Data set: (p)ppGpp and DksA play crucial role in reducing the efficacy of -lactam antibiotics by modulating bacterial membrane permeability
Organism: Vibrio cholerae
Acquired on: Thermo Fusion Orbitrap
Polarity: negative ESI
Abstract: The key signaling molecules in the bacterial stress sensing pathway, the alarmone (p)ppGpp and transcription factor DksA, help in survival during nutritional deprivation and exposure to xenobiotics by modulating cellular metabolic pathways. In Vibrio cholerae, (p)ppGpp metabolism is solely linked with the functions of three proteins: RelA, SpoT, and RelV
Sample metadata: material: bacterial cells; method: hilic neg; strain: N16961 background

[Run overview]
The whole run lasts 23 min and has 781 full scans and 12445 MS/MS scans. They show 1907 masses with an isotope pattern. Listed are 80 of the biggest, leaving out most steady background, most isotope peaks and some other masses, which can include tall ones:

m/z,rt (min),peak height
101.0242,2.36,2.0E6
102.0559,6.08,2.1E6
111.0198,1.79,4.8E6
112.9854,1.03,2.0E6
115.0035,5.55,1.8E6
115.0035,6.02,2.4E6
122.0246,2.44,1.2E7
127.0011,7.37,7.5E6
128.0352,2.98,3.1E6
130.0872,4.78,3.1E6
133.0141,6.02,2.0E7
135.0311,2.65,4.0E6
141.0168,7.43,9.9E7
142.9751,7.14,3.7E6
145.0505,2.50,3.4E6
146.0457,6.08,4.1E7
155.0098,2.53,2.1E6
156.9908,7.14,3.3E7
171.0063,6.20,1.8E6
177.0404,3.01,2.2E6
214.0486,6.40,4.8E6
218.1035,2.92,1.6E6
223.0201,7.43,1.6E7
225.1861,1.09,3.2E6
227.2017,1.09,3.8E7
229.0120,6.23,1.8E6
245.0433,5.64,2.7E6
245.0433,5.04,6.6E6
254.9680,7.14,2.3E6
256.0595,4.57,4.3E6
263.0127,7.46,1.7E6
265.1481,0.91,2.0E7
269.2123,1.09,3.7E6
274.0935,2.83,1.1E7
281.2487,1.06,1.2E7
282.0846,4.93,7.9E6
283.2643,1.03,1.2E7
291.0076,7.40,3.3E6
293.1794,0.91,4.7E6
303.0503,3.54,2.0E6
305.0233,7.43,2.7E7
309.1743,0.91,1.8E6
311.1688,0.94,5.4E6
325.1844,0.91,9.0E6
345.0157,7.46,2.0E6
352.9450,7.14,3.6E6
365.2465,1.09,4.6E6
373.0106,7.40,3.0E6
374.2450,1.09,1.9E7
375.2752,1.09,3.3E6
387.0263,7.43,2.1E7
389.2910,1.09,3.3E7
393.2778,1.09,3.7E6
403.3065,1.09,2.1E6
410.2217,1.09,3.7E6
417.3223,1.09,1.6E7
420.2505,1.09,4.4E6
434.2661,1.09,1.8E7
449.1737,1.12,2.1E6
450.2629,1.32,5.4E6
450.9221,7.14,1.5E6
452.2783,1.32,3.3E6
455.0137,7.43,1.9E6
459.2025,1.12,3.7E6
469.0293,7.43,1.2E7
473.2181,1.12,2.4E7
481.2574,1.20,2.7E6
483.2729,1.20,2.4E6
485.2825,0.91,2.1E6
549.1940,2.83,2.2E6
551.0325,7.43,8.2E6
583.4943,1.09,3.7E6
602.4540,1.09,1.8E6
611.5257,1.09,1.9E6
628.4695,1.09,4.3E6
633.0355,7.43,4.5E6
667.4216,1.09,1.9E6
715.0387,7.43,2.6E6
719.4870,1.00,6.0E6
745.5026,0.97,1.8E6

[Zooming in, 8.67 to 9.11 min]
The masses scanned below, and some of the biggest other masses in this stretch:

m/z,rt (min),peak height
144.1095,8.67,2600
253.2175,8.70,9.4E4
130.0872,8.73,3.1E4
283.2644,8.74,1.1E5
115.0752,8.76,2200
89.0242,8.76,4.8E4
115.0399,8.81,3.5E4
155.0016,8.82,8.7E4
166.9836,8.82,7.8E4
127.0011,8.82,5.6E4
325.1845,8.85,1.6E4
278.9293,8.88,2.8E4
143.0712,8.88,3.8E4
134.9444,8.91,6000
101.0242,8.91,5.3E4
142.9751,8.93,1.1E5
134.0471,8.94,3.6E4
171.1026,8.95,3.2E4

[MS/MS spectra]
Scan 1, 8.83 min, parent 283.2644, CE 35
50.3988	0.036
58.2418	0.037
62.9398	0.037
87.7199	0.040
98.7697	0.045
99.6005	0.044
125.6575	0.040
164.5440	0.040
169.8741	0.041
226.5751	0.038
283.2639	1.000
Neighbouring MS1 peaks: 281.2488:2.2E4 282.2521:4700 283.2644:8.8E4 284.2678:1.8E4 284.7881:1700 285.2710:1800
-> Best ion formula, uncertain: C18H35O2-. A better scan would help confirm this.

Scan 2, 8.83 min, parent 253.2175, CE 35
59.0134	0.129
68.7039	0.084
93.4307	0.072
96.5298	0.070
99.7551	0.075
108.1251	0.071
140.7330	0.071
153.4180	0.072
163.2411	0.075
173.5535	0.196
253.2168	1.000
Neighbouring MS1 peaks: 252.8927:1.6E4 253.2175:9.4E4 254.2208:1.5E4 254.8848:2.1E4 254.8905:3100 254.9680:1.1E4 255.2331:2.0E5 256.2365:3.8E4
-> Best ion formula, uncertain: C16H29O2-. A better scan would help confirm this.

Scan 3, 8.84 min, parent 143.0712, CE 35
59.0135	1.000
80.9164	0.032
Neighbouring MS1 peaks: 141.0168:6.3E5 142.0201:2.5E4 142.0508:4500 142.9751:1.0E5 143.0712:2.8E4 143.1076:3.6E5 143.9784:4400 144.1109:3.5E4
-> Ion C7H11O3-, likely [M-H]- of C7H12O3; structure open. (p = 0.70) The spectrum may be mixed.
Assigned peaks: 59.0135 C2H3O2- loss of C5H8O

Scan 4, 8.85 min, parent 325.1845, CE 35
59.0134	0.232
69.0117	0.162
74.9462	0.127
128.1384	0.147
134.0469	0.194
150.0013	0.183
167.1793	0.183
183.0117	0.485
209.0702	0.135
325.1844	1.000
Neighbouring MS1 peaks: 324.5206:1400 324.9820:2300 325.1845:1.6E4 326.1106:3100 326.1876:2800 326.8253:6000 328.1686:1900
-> Best ion formula, uncertain: C18H29O3S-.

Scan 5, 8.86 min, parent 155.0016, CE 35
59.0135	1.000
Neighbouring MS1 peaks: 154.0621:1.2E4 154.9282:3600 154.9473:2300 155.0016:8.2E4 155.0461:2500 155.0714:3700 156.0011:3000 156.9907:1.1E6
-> Best ion formula, uncertain: C3H7O5S-. This spectrum alone may not be enough to confirm it. (p = 0.84).
Chance of each structure for C3H8O5S [M-H]-: LLQ, O=S(=O)(O)CC(O)CO (0.45) | 2,2-dihydroxypropane-1-sulfonic acid, CC(O)(O)CS(=O)(=O)O (0.03) | not listed (0.52)
Assigned peaks: 59.0135 C2H3O2- loss of CH4O3S

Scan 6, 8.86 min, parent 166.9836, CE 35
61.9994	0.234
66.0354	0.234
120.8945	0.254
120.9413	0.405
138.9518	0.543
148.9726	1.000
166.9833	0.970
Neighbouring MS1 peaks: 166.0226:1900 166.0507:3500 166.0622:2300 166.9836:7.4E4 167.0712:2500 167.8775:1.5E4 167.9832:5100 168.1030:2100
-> Reads as inorganic or metal-containing ion. A better scan would help confirm this. (p = 0.78)

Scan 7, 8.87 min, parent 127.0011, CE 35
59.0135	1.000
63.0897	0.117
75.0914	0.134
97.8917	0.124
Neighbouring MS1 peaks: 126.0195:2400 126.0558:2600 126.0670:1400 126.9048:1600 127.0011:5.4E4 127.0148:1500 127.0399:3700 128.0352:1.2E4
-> The ion is C3H4NaO4-. This ion alone may not settle the call. (p = 0.91).
Assigned peaks: 59.0135 C2H3O2- loss of CHNaO2

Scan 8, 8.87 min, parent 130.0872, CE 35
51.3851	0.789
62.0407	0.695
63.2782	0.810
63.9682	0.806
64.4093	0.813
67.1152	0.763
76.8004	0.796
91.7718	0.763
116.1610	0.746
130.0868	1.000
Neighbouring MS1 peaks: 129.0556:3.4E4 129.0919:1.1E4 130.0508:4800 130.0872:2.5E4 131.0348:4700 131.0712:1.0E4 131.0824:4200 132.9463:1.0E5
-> The ion is C6H12NO2-. A better scan would help confirm this. Some main peaks are unassigned, so the spectrum may be mixed.

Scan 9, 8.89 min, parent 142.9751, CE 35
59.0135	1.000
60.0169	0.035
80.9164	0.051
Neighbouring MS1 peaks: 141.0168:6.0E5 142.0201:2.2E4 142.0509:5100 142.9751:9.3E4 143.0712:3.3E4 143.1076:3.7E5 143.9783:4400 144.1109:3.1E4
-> Best ion formula, uncertain: C2H4ClO5-. This ion alone may not settle the call. (p = 0.80) The spectrum may be mixed.

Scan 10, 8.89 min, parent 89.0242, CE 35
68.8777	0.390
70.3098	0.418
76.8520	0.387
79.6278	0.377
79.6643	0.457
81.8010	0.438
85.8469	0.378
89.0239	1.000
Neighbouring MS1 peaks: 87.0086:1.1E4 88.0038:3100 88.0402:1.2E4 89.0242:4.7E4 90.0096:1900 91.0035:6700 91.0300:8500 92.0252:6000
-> The ion is C3H5O3-. A better scan would help confirm this. Some main peaks are unassigned, so the spectrum may be mixed.

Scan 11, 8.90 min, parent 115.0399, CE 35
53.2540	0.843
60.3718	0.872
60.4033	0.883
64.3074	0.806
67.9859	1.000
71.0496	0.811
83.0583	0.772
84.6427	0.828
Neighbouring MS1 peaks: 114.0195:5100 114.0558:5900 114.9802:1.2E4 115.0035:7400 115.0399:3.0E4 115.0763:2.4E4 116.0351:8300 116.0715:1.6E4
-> Ion C5H7O3-, likely [M-H]- of C5H8O3; structure open. Some main peaks are unassigned, so the spectrum may be mixed. The spectrum may be mixed.

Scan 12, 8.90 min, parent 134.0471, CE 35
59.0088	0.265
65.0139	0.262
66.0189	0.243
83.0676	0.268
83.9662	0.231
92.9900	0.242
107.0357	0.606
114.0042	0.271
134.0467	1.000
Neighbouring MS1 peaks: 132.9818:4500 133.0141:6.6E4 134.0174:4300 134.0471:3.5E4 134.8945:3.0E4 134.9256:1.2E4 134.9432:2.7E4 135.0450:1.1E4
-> The ion is C5H4N5-.

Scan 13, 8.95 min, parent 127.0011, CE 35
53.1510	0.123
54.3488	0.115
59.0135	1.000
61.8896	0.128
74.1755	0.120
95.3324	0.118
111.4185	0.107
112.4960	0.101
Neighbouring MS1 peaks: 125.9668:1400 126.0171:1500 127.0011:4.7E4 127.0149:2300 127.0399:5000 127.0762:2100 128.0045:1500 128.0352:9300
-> Ion C3H4NaO4-, likely [M+Na-2H]- of C3H6O4; structure open. This ion alone may not settle the call. (p = 0.75).
Assigned peaks: 59.0135 C2H3O2- loss of CHNaO2

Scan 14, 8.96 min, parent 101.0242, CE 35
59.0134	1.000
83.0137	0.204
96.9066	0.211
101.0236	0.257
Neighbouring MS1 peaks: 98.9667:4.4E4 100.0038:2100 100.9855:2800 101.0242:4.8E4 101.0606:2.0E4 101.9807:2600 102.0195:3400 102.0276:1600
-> Ion C4H5O3-, likely [M-H]- of C4H6O3; structure open. (p = 0.80).
Chance of each structure for C4H6O3 [M-H]-: Acetic anhydride, CC(=O)OC(C)=O (0.22) | 2,3-dihydroxybut-3-enal, C=C(O)C(O)C=O (0.03) | cyclobut-2-ene-1,1,3-triol, OC1=CC(O)(O)C1 (0.03) | not listed (0.72)
Assigned peaks: 101.0236 C4H5O3- (precursor) | 83.0137 C4H3O2- loss of H2O | 59.0134 C2H3O2- loss of C2H2O

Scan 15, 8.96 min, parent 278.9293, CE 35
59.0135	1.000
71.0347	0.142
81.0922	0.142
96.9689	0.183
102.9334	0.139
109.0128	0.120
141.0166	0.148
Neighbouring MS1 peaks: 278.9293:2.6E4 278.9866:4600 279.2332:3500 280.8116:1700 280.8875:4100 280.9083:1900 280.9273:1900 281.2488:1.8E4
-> Likely salt cluster ion: C4H6O8ClNaK-. A better scan would help confirm this. (p = 0.94)

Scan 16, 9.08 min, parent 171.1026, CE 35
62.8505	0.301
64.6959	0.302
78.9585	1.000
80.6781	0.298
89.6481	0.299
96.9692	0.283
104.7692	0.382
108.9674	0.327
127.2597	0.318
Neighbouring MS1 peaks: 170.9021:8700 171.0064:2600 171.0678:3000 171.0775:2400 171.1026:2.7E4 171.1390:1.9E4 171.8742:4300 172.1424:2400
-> Best ion formula, uncertain: C9H15O3-. Some main peaks are unassigned, so the spectrum may be mixed. The spectrum may be mixed.

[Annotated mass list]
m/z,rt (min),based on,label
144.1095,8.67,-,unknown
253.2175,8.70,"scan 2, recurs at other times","tentatively C16H29O2- (perhaps background, or a peak's tail)"
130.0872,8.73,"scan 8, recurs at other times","probably C6H12NO2- (the spectrum may be mixed) (perhaps background, or a peak's tail)"
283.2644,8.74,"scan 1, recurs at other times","tentatively C18H35O2- (perhaps background, or a peak's tail)"
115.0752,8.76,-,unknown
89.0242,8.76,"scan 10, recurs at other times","probably C3H5O3- (the spectrum may be mixed) (perhaps background, or a peak's tail)"
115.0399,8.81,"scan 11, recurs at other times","probably C5H8O3 [M-H]- (the spectrum may be mixed) (perhaps background, or a peak's tail)"
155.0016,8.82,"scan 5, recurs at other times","tentatively C3H7O5S- (perhaps background, or a peak's tail)"
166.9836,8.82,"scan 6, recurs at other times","probably an inorganic or metal-containing ion (perhaps background, or a peak's tail)"
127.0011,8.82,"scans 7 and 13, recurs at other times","probably C3H6O4 [M+Na-2H]- (perhaps background, or a peak's tail)"
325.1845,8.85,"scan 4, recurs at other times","tentatively C18H29O3S- (perhaps background, or a peak's tail)"
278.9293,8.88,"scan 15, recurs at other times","probably a salt cluster ion (perhaps background, or a peak's tail)"
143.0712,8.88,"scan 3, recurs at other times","probably C7H12O3 [M-H]- (the spectrum may be mixed) (perhaps background, or a peak's tail)"
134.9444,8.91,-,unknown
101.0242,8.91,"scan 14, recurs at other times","probably C4H6O3 [M-H]- (perhaps background, or a peak's tail)"
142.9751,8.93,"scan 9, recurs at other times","tentatively C2H4ClO5- (the spectrum may be mixed) (perhaps background, or a peak's tail)"
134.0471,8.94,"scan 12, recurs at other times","probably C5H4N5- (perhaps background, or a peak's tail)"
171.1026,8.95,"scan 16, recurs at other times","tentatively C9H15O3- (the spectrum may be mixed) (perhaps background, or a peak's tail)"